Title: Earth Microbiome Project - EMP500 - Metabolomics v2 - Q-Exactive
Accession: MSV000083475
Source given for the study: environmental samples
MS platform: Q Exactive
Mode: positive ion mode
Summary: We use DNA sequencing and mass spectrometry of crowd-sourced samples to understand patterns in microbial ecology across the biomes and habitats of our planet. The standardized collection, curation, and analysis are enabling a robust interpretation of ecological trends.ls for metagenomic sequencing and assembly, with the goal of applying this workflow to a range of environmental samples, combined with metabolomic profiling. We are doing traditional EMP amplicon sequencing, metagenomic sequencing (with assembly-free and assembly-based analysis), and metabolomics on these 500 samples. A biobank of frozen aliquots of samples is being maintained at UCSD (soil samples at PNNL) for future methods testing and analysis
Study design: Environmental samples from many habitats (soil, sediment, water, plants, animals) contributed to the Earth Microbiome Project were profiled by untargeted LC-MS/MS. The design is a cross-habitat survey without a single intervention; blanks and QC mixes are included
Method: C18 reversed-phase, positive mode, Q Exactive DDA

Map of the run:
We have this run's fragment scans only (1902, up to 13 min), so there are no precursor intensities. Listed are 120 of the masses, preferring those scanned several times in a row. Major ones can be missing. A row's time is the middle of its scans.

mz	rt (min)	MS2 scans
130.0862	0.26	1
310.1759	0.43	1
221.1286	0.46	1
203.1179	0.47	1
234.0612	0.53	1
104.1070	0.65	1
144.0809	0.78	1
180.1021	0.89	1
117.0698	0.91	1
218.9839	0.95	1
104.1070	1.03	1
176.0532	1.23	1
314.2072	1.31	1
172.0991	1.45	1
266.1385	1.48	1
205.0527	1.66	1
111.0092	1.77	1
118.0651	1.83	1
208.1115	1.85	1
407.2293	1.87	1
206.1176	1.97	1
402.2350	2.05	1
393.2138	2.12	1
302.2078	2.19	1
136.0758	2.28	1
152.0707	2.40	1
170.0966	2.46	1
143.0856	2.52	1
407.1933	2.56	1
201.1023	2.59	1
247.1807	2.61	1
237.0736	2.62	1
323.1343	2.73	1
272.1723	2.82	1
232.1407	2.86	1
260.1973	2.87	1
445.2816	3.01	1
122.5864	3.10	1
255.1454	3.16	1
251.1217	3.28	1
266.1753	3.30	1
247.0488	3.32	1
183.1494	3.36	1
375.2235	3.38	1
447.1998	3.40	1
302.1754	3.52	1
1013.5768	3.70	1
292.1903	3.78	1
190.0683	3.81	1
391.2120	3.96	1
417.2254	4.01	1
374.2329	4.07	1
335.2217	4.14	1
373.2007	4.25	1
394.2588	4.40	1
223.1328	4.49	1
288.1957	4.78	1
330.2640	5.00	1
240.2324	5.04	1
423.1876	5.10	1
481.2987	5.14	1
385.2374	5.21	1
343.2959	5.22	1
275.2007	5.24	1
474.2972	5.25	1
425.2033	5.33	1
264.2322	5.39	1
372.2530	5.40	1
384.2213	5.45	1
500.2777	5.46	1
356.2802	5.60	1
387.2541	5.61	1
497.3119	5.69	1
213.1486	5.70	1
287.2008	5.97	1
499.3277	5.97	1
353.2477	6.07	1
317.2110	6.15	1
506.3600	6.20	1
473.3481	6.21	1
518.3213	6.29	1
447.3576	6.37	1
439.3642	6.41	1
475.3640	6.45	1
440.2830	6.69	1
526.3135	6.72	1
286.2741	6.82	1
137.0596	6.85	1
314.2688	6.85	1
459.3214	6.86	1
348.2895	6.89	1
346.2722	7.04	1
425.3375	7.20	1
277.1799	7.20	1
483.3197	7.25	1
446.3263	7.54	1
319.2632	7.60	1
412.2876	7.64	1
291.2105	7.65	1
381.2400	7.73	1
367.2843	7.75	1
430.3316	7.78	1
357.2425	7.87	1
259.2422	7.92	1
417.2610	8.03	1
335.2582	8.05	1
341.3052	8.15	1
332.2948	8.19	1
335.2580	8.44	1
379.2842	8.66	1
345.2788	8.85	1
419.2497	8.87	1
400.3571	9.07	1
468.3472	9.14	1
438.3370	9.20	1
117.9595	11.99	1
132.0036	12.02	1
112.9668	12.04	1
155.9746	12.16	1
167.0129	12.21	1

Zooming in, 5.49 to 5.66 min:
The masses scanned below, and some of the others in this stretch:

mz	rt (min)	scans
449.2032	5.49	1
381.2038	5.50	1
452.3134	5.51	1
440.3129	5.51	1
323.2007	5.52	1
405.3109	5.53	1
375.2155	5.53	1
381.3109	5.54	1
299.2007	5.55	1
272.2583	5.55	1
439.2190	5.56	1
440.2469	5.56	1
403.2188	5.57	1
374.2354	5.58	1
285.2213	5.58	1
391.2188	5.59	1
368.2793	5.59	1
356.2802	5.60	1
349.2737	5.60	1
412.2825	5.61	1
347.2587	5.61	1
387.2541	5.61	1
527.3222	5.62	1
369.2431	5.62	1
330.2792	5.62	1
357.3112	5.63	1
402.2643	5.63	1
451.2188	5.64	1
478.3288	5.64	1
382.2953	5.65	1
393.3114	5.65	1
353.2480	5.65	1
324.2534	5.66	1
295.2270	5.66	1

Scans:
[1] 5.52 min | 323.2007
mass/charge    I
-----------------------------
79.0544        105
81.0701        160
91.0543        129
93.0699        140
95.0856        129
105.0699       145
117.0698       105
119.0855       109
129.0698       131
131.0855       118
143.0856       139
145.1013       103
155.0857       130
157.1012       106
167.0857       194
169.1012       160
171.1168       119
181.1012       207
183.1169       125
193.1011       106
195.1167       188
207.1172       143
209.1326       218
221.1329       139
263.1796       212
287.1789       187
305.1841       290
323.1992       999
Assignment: Ion formula C22H27O2+; adduct and structure open. (p = 1.00).
Fragment ions: 79.0544 C6H7+; 81.0701 C6H9+; 91.0543 C7H7+; 93.0699 C7H9+; 95.0856 C7H11+; 105.0699 C8H9+; 117.0698 C9H9+; 119.0855 C9H11+; 129.0698 C10H9+; 131.0855 C10H11+; 143.0856 C11H11+; 145.1013 C11H13+; 155.0857 C12H11+; 157.1012 C12H13+; 167.0857 C13H11+; 169.1012 C13H13+; 171.1168 C13H15+; 181.1012 C14H13+; 183.1169 C14H15+; 193.1011 C15H13+; 195.1167 C15H15+; 207.1172 C16H15+; 209.1326 C16H17+; 221.1329 C17H17+; 263.1796 C20H23+ (loss of C2H4O2); 287.1789 C22H23+ (loss of 2 H2O); 323.1992 C22H27O2+ (precursor)

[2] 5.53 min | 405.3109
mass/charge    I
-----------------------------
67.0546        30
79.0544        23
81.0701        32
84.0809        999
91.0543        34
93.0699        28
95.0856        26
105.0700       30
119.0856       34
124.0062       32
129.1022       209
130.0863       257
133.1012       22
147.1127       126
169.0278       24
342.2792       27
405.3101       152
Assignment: C24H40N2O3, seen as [M+H]+: FA 18:4 amide of lysine.
Fragment ions: 67.0546 C5H7+; 79.0544 C6H7+; 81.0701 C6H9+; 84.0809 C5H10N+; 91.0543 C7H7+; 93.0699 C7H9+; 95.0856 C7H11+; 105.0700 C8H9+; 119.0856 C9H11+; 129.1022 C6H13N2O+; 130.0863 C6H12NO2+; 133.1012 C10H13+; 147.1127 C6H15N2O2+; 342.2792 C23H36NO+ (loss of CH5NO2); 405.3101 C24H41N2O3+ (precursor)

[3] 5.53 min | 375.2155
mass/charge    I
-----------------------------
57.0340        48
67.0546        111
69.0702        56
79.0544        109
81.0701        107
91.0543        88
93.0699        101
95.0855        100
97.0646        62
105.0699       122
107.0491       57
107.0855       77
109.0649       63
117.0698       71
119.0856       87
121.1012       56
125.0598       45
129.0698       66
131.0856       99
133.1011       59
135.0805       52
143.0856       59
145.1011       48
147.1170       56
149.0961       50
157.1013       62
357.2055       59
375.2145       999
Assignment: Ion formula C22H31O5+; adduct and structure open. (p = 1.00).
Fragment ions: 57.0340 C3H5O+; 67.0546 C5H7+; 69.0702 C5H9+; 79.0544 C6H7+; 81.0701 C6H9+; 91.0543 C7H7+; 93.0699 C7H9+; 95.0855 C7H11+; 97.0646 C6H9O+; 105.0699 C8H9+; 107.0491 C7H7O+; 107.0855 C8H11+; 109.0649 C7H9O+; 117.0698 C9H9+; 119.0856 C9H11+; 121.1012 C9H13+; 125.0598 C7H9O2+; 129.0698 C10H9+; 131.0856 C10H11+; 133.1011 C10H13+; 135.0805 C9H11O+; 143.0856 C11H11+; 145.1011 C11H13+; 147.1170 C11H15+; 149.0961 C10H13O+; 157.1013 C12H13+; 357.2055 C22H29O4+ (loss of H2O); 375.2145 C22H31O5+ (precursor)

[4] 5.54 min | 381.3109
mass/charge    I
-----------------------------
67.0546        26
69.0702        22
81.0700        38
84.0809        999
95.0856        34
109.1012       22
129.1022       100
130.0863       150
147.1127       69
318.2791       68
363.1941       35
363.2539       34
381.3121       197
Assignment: Likely formula C22H40N2O3 ([M+H]+, ion C22H41N2O3+). (p = 0.92). Likely class: Carboxylic acids and derivatives.
Fragment ions: 84.0809 C5H10N+; 129.1022 C6H13N2O+; 130.0863 C6H12NO2+; 147.1127 C6H15N2O2+; 318.2791 C21H36NO+ (loss of CH5NO2); 381.3121 C22H41N2O3+ (precursor)

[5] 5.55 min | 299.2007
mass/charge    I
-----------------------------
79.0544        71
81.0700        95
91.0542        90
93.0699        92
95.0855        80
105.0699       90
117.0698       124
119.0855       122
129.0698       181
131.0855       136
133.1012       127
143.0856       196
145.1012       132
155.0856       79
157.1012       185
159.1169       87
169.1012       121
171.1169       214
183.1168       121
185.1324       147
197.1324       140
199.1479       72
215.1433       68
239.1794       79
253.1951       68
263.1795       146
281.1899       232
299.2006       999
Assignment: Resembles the [M+H-H2O]+ spectrum of FA 20:5;O (m/z 301.2162); the precursor differs by -H2. Ion formula C20H27O2+. The link is tentative.
Fragment ions: 79.0544 C6H7+; 81.0700 C6H9+; 91.0542 C7H7+; 93.0699 C7H9+; 95.0855 C7H11+; 105.0699 C8H9+; 117.0698 C9H9+; 119.0855 C9H11+; 129.0698 C10H9+; 131.0855 C10H11+; 133.1012 C10H13+; 143.0856 C11H11+; 145.1012 C11H13+; 155.0856 C12H11+; 157.1012 C12H13+; 159.1169 C12H15+; 169.1012 C13H13+; 171.1169 C13H15+; 183.1168 C14H15+; 185.1324 C14H17+; 197.1324 C15H17+; 199.1479 C15H19+; 239.1794 C18H23+ (loss of C2H4O2); 263.1795 C20H23+ (loss of 2 H2O); 281.1899 C20H25O+ (loss of H2O); 299.2006 C20H27O2+ (precursor)

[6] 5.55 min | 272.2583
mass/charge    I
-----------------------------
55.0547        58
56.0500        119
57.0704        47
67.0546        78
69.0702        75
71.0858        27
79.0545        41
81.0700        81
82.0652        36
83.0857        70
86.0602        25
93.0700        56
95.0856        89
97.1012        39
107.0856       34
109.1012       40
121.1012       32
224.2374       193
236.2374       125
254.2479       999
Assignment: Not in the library, but it fragments like SPB 17:1;O2 offset by -14.0157 = -CH2. That gives C16H33NO2 ([M+H]+). Likely change: one CH2 fewer (demethylated form or lower homolog).
Fragment ions: 55.0547 C4H7+; 56.0500 C3H6N+; 57.0704 C4H9+; 67.0546 C5H7+; 69.0702 C5H9+; 71.0858 C5H11+; 79.0545 C6H7+; 81.0700 C6H9+; 82.0652 C5H8N+; 83.0857 C6H11+; 86.0602 C4H8NO+; 93.0700 C7H9+; 95.0856 C7H11+; 97.1012 C7H13+; 107.0856 C8H11+; 109.1012 C8H13+; 121.1012 C9H13+; 224.2374 C15H30N+ (loss of CH4O2); 236.2374 C16H30N+ (loss of 2 H2O); 254.2479 C16H32NO+ (loss of H2O)

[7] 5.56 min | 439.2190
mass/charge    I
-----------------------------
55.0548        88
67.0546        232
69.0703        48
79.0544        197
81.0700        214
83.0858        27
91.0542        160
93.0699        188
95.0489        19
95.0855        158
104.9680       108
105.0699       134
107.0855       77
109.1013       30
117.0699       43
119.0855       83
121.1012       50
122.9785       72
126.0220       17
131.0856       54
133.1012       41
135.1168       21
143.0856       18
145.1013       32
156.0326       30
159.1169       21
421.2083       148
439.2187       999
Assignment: Neutral losses: H2O to 421.2083. Candidate ion formulas, none certain: C20H31N4O7+, score 0.55. The first would be C20H30N4O7 as [M+H]+. Under C20H31N4O7+: assigned ions: 421.2083 C20H29N4O6+, 159.1169 C12H15+, 145.1013 C11H13+, 143.0856 C11H11+, 135.1168 C10H15+, 133.1012 C10H13+, 131.0856 C10H11+, 121.1012 C9H13+, 119.0855 C9H11+, 117.0699 C9H9+, 109.1013 C8H13+, 107.0855 C8H11+, 105.0699 C8H9+, 95.0855 C7H11+, 95.0489 C6H7O+, 93.0699 C7H9+, 91.0542 C7H7+, 83.0858 C6H11+, 81.0700 C6H9+, 79.0544 C6H7+, 69.0703 C5H9+, 67.0546 C5H7+, 55.0548 C4H7+. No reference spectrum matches.

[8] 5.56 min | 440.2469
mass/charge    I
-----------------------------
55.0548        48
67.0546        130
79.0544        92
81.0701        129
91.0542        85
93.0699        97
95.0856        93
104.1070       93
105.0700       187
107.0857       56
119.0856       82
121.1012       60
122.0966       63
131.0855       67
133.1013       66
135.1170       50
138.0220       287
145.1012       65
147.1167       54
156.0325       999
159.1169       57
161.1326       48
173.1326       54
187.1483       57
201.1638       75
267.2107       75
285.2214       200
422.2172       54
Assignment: Likely formula C23H37NO5S ([M+H]+, ion C23H38NO5S+). (p = 0.73).
Fragment ions: 55.0548 C4H7+; 67.0546 C5H7+; 79.0544 C6H7+; 81.0701 C6H9+; 91.0542 C7H7+; 93.0699 C7H9+; 95.0856 C7H11+; 104.1070 C5H14NO+; 105.0700 C8H9+; 107.0857 C8H11+; 119.0856 C9H11+; 121.1012 C9H13+; 122.0966 C8H12N+; 131.0855 C10H11+; 133.1013 C10H13+; 135.1170 C10H15+; 138.0220 C3H8NO3S+; 145.1012 C11H13+; 147.1167 C11H15+; 156.0325 C3H10NO4S+; 159.1169 C12H15+; 161.1326 C12H17+; 173.1326 C13H17+; 187.1483 C14H19+; 201.1638 C15H21+; 267.2107 C20H27+; 285.2214 C20H29O+

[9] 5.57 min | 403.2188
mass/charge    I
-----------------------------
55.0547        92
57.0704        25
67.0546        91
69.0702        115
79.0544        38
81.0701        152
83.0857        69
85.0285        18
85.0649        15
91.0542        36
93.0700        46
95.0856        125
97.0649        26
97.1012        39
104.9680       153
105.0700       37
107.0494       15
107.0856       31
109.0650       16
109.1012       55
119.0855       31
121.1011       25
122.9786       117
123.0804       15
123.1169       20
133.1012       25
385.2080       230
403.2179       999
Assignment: Neutral losses: H2O to 385.2080. Low-mass fragments fit 133.1012 C10H13+, 123.1169 C9H15+, 123.0804 C8H11O+, 121.1011 C9H13+, 119.0855 C9H11+, 109.1012 C8H13+, 109.0650 C7H9O+, 107.0856 C8H11+, 107.0494 C7H7O+, 105.0700 C8H9+, 97.1012 C7H13+, 97.0649 C6H9O+, 95.0856 C7H11+, 93.0700 C7H9+, 91.0542 C7H7+, 85.0649 C5H9O+, 85.0285 C4H5O2+, 83.0857 C6H11+, 81.0701 C6H9+, 79.0544 C6H7+, 69.0702 C5H9+, 67.0546 C5H7+, 57.0704 C4H9+, 55.0547 C4H7+. Formula: undetermined. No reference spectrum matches.

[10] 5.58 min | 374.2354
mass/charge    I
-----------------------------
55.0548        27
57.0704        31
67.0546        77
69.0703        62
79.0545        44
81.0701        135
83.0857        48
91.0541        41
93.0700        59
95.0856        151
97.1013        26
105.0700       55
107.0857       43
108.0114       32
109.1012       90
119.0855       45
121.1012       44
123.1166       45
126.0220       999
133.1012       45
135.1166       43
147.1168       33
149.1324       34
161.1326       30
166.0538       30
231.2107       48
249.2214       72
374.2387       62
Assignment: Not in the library, but it fragments like FA 18:2 amide of taurine offset by -14.0157 = -CH2. Ion C19H36NO4S+, neutral C19H35NO4S. Likely change: one CH2 fewer (demethylated form or lower homolog). The link is tentative.
Fragment ions: 55.0548 C4H7+; 57.0704 C4H9+; 67.0546 C5H7+; 69.0703 C5H9+; 79.0545 C6H7+; 81.0701 C6H9+; 83.0857 C6H11+; 91.0541 C7H7+; 93.0700 C7H9+; 95.0856 C7H11+; 97.1013 C7H13+; 105.0700 C8H9+; 107.0857 C8H11+; 108.0114 C2H6NO2S+; 109.1012 C8H13+; 119.0855 C9H11+; 121.1012 C9H13+; 123.1166 C9H15+; 126.0220 C2H8NO3S+; 133.1012 C10H13+; 135.1166 C10H15+; 147.1168 C11H15+; 149.1324 C11H17+; 161.1326 C12H17+; 231.2107 C17H27+; 249.2214 C17H29O+; 374.2387 C19H36NO4S+ (precursor)

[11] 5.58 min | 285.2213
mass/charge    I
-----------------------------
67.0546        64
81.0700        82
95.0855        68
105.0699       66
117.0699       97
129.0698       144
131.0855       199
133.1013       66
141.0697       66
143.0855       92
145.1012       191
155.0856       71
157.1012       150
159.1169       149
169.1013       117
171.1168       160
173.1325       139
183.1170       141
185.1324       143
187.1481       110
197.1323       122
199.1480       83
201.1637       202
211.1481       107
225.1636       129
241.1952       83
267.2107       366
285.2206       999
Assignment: Ion formula C20H29O+; adduct and structure open. (p = 1.00).
Fragment ions: 67.0546 C5H7+; 81.0700 C6H9+; 95.0855 C7H11+; 105.0699 C8H9+; 117.0699 C9H9+; 129.0698 C10H9+; 131.0855 C10H11+; 133.1013 C10H13+; 141.0697 C11H9+; 143.0855 C11H11+; 145.1012 C11H13+; 155.0856 C12H11+; 157.1012 C12H13+; 159.1169 C12H15+; 169.1013 C13H13+; 171.1168 C13H15+; 173.1325 C13H17+; 183.1170 C14H15+; 185.1324 C14H17+; 187.1481 C14H19+ (loss of C6H10O); 197.1323 C15H17+ (loss of C5H12O); 199.1480 C15H19+ (loss of C5H10O); 201.1637 C15H21+ (loss of C5H8O); 211.1481 C16H19+ (loss of C4H10O); 225.1636 C17H21+ (loss of C3H8O); 241.1952 C18H25+ (loss of C2H4O); 267.2107 C20H27+ (loss of H2O); 285.2206 C20H29O+ (precursor)

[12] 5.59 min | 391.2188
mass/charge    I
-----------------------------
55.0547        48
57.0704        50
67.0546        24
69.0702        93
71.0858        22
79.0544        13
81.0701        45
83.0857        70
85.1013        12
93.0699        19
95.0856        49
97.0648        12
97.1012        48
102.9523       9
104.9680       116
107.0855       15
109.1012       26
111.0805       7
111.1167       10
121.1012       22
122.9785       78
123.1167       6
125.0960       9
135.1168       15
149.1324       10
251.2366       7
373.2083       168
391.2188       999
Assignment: Neutral losses: H2O to 373.2083. Low-mass fragments fit 149.1324 C11H17+, 135.1168 C10H15+, 125.0960 C8H13O+, 121.1012 C9H13+, 111.1167 C8H15+, 109.1012 C8H13+, 107.0855 C8H11+, 97.1012 C7H13+, 97.0648 C6H9O+, 95.0856 C7H11+, 93.0699 C7H9+, 85.1013 C6H13+, 83.0857 C6H11+, 81.0701 C6H9+, 79.0544 C6H7+, 71.0858 C5H11+, 69.0702 C5H9+, 67.0546 C5H7+, 57.0704 C4H9+, 55.0547 C4H7+. Formula: undetermined. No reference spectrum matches.

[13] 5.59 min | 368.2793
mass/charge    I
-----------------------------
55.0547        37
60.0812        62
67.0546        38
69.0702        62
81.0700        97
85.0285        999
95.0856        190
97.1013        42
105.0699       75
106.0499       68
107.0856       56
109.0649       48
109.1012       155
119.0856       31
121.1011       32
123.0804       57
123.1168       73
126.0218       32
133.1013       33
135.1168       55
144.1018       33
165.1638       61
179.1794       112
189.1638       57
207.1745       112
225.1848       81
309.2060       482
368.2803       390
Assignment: CAR 14:2, C21H37NO4, [M+H]+; acylcarnitine by its class-specific fragments.
Fragment ions: 60.0812 C3H10N+; 69.0702 C5H9+; 81.0700 C6H9+; 85.0285 C4H5O2+; 95.0856 C7H11+; 97.1013 C7H13+; 105.0699 C8H9+; 106.0499 C3H8NO3+; 107.0856 C8H11+; 109.0649 C7H9O+; 109.1012 C8H13+; 123.0804 C8H11O+; 123.1168 C9H15+; 135.1168 C10H15+; 165.1638 C12H21+; 179.1794 C13H23+; 189.1638 C14H21+; 207.1745 C14H23O+; 225.1848 C14H25O2+; 309.2060 C18H29O4+ (loss of C3H9N); 368.2803 C21H38NO4+ (precursor)

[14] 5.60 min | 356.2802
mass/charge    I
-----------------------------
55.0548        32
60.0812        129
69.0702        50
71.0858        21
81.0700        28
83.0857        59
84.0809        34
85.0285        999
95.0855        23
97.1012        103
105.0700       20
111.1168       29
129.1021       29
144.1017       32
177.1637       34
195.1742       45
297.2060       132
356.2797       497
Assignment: CAR 13:1, C20H37NO4, [M+H]+; acylcarnitine by its class-specific fragments.
Fragment ions: 60.0812 C3H10N+; 69.0702 C5H9+; 83.0857 C6H11+; 85.0285 C4H5O2+; 97.1012 C7H13+; 195.1742 C13H23O+; 297.2060 C17H29O4+ (loss of C3H9N); 356.2797 C20H38NO4+ (precursor)

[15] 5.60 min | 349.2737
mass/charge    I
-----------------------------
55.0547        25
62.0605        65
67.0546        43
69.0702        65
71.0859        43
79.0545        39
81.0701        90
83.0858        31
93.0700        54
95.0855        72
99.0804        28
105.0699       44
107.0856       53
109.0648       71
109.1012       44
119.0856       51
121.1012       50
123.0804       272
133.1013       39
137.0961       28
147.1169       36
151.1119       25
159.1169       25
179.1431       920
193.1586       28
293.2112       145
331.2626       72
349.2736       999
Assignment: [M+H]+ of C22H36O3; a weak lead is 12,15-Epoxy-13,14-dimethyleicosa-10,12,14-trienoic acid, CCCCCc1oc(C=CCCCCCCCCC(=O)O)c(C)c1C or something close to it. (p = 0.54).
Fragment ions: 67.0546 C5H7+; 69.0702 C5H9+; 71.0859 C5H11+; 79.0545 C6H7+; 81.0701 C6H9+; 93.0700 C7H9+; 95.0855 C7H11+; 105.0699 C8H9+; 107.0856 C8H11+; 109.0648 C7H9O+; 109.1012 C8H13+; 119.0856 C9H11+; 121.1012 C9H13+; 123.0804 C8H11O+; 133.1013 C10H13+; 179.1431 C12H19O+; 293.2112 C18H29O3+ (loss of C4H8); 331.2626 C22H35O2+ (loss of H2O); 349.2736 C22H37O3+ (precursor)

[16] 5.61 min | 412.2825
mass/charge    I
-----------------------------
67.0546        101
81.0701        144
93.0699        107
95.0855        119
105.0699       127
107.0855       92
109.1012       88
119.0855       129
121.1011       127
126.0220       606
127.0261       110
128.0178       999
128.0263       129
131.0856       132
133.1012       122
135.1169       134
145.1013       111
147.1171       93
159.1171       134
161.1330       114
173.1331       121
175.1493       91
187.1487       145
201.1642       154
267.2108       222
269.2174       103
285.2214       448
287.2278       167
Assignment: Ion formula C19H43NO6P+; adduct and structure open. A better scan would help confirm this. (p = 0.97).
Fragment ions: 67.0546 C5H7+; 81.0701 C6H9+; 93.0699 C7H9+; 95.0855 C7H11+; 105.0699 C8H9+; 107.0855 C8H11+; 109.1012 C8H13+; 119.0855 C9H11+; 121.1011 C9H13+; 131.0856 C10H11+; 133.1012 C10H13+; 135.1169 C10H15+; 145.1013 C11H13+; 147.1171 C11H15+; 159.1171 C12H15+; 161.1330 C12H17+; 173.1331 C13H17+; 187.1487 C14H19+; 201.1642 C15H21+

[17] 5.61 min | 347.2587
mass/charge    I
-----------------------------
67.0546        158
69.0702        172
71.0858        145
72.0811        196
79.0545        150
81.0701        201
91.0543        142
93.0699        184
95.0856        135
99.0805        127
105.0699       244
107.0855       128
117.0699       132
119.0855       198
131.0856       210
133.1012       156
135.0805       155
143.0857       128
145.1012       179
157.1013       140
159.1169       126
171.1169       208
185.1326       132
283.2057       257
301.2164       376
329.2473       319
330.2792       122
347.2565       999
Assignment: Ion formula C22H35O3+; adduct and structure open. (p = 1.00).
Fragment ions: 67.0546 C5H7+; 69.0702 C5H9+; 71.0858 C5H11+; 79.0545 C6H7+; 81.0701 C6H9+; 91.0543 C7H7+; 93.0699 C7H9+; 95.0856 C7H11+; 99.0805 C6H11O+; 105.0699 C8H9+; 107.0855 C8H11+; 117.0699 C9H9+; 119.0855 C9H11+; 131.0856 C10H11+; 133.1012 C10H13+; 135.0805 C9H11O+; 143.0857 C11H11+; 145.1012 C11H13+; 157.1013 C12H13+; 159.1169 C12H15+; 171.1169 C13H15+; 185.1326 C14H17+; 283.2057 C20H27O+; 301.2164 C20H29O2+ (loss of C2H6O); 329.2473 C22H33O2+ (loss of H2O); 347.2565 C22H35O3+ (precursor)

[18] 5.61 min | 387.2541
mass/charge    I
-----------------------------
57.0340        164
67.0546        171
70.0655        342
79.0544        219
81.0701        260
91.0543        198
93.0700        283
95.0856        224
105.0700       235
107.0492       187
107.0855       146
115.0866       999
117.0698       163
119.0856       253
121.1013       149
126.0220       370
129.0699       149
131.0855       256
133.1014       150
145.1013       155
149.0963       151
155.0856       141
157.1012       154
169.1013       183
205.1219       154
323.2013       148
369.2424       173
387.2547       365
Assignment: Neutral losses: H2O to 369.2424. Low-mass fragments fit 169.1013 C13H13+, 157.1012 C12H13+, 155.0856 C12H11+, 149.0963 C10H13O+, 145.1013 C11H13+, 133.1014 C10H13+, 131.0855 C10H11+, 129.0699 C10H9+, 121.1013 C9H13+, 119.0856 C9H11+, 117.0698 C9H9+, 115.0866 C5H11N2O+, 107.0855 C8H11+, 107.0492 C7H7O+, 105.0700 C8H9+, 95.0856 C7H11+, 93.0700 C7H9+, 91.0543 C7H7+, 81.0701 C6H9+, 79.0544 C6H7+, 70.0655 C4H8N+, 67.0546 C5H7+, 57.0340 C3H5O+. Formula: undetermined. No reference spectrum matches.

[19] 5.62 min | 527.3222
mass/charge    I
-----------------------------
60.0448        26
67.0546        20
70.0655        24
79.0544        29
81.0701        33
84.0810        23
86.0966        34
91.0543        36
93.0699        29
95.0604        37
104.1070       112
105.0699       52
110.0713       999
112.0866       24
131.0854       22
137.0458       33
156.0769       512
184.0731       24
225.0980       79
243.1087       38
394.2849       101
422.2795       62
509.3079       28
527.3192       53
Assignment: Likely formula C29H42N4O5 ([M+H]+, ion C29H43N4O5+). (p = 0.78).
Fragment ions: 104.1070 C5H14NO+; 105.0699 C8H9+; 110.0713 C5H8N3+; 156.0769 C6H10N3O2+; 225.0980 C9H13N4O3+; 394.2849 C25H36N3O+; 422.2795 C26H36N3O2+; 527.3192 C29H43N4O5+ (precursor)

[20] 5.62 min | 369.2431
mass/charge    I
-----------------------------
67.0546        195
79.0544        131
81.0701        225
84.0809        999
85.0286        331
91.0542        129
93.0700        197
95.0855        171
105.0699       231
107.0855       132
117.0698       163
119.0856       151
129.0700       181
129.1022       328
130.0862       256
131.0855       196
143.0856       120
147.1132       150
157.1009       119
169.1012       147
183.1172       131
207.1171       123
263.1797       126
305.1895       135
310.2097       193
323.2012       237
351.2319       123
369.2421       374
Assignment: Neutral losses: H2O to 351.2319, C2H6O to 323.2012. Low-mass fragments fit 169.1012 C13H13+, 157.1009 C12H13+, 147.1132 C6H15N2O2+, 143.0856 C11H11+, 131.0855 C10H11+, 130.0862 C6H12NO2+, 129.1022 C6H13N2O+, 129.0700 C10H9+, 119.0856 C9H11+, 117.0698 C9H9+, 107.0855 C8H11+, 105.0699 C8H9+, 95.0855 C7H11+, 93.0700 C7H9+, 91.0542 C7H7+, 85.0286 C4H5O2+, 84.0809 C5H10N+, 81.0701 C6H9+, 79.0544 C6H7+, 67.0546 C5H7+. Formula: undetermined. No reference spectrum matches.

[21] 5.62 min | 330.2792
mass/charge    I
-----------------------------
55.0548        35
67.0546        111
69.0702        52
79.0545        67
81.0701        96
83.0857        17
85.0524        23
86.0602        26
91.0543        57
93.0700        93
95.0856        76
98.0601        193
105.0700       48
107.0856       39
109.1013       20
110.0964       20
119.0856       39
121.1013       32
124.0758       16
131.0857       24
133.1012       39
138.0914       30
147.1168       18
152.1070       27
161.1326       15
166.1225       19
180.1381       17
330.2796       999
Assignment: Ion formula C22H36NO+; adduct and structure open. (p = 0.96).
Fragment ions: 55.0548 C4H7+; 67.0546 C5H7+; 69.0702 C5H9+; 79.0545 C6H7+; 81.0701 C6H9+; 83.0857 C6H11+; 86.0602 C4H8NO+; 91.0543 C7H7+; 93.0700 C7H9+; 95.0856 C7H11+; 98.0601 C5H8NO+; 105.0700 C8H9+; 107.0856 C8H11+; 109.1013 C8H13+; 110.0964 C7H12N+; 119.0856 C9H11+; 121.1013 C9H13+; 124.0758 C7H10NO+; 131.0857 C10H11+; 133.1012 C10H13+; 138.0914 C8H12NO+; 147.1168 C11H15+; 152.1070 C9H14NO+; 161.1326 C12H17+; 166.1225 C10H16NO+; 180.1381 C11H18NO+; 330.2796 C22H36NO+ (precursor)

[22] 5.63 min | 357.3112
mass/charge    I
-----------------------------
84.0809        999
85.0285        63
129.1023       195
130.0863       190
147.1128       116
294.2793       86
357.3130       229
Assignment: Likely formula C20H40N2O3 ([M+H]+, ion C20H41N2O3+). (p = 0.99). Likely class: Carboxylic acids and derivatives.
Candidates for C20H40N2O3 [M+H]+, with the chance of each: 0.13 N6-myristoyl lysine, CCCCCCCCCCCCCC(=O)NCCCCC(N)C(=O)O; 0.13 Lys-C14:0, CCCCCCCCCCCCCC(=O)NC(CCCCN)C(=O)O; 0.74 something else
Fragment ions: 84.0809 C5H10N+; 85.0285 C4H5O2+; 129.1023 C6H13N2O+; 130.0863 C6H12NO2+; 147.1128 C6H15N2O2+; 294.2793 C19H36NO+ (loss of CH5NO2); 357.3130 C20H41N2O3+ (precursor)

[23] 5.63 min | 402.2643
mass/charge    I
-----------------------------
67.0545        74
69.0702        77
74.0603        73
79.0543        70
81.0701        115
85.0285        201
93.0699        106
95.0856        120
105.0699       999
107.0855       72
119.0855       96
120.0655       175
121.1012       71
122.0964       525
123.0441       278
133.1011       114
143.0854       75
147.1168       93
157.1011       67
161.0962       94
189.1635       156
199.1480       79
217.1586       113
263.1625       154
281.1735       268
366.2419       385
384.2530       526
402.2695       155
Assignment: Ion C24H36NO4+; neutral C24H35NO4, RDBE 8; structure open.
Fragment ions: 67.0545 C5H7+; 69.0702 C5H9+; 74.0603 C3H8NO+; 79.0543 C6H7+; 81.0701 C6H9+; 85.0285 C4H5O2+; 93.0699 C7H9+; 95.0856 C7H11+; 105.0699 C8H9+; 107.0855 C8H11+; 119.0855 C9H11+; 120.0655 C4H10NO3+; 121.1012 C9H13+; 122.0964 C8H12N+; 123.0441 C7H7O2+; 133.1011 C10H13+; 143.0854 C11H11+; 147.1168 C11H15+; 157.1011 C12H13+; 161.0962 C11H13O+; 189.1635 C14H21+; 199.1480 C15H19+; 217.1586 C15H21O+; 366.2419 C24H32NO2+ (loss of 2 H2O); 384.2530 C24H34NO3+ (loss of H2O)

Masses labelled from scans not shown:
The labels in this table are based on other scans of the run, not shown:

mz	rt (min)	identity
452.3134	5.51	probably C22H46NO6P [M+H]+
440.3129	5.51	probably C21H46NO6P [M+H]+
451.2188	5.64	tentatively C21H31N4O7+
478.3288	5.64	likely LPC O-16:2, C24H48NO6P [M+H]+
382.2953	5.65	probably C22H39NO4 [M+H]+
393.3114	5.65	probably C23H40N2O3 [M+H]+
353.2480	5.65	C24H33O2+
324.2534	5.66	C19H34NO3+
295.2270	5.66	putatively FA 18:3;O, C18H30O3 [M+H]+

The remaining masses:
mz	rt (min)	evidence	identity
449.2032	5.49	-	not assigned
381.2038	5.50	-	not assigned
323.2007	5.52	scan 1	C22H27O2+
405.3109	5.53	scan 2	putatively FA 18:4 amide of lysine, C24H40N2O3 [M+H]+
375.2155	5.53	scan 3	C22H31O5+
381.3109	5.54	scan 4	probably C22H40N2O3 [M+H]+
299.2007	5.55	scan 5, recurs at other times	C20H27O2+ (perhaps background, or a peak's tail)
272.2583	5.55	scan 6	probably C16H33NO2 [M+H]+
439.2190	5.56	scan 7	not assigned
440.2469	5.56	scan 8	probably C23H37NO5S [M+H]+
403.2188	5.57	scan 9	not assigned
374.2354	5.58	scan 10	C19H36NO4S+
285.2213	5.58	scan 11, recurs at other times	C20H29O+ (perhaps background, or a peak's tail)
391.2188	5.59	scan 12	not assigned
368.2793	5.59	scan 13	CAR 14:2, C21H37NO4 [M+H]+
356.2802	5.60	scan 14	CAR 13:1, C20H37NO4 [M+H]+
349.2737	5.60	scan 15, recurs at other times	tentatively 12,15-Epoxy-13,14-dimethyleicosa-10,12,14-trienoic acid or an isomer, C22H36O3 [M+H]+ (perhaps background, or a peak's tail)
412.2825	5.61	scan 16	probably C19H43NO6P+
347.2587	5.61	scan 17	C22H35O3+
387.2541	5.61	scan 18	not assigned
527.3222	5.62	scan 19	probably C29H42N4O5 [M+H]+
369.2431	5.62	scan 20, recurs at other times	not assigned (perhaps background, or a peak's tail)
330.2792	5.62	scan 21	C22H36NO+
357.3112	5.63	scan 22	probably C20H40N2O3 [M+H]+
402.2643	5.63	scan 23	C24H36NO4+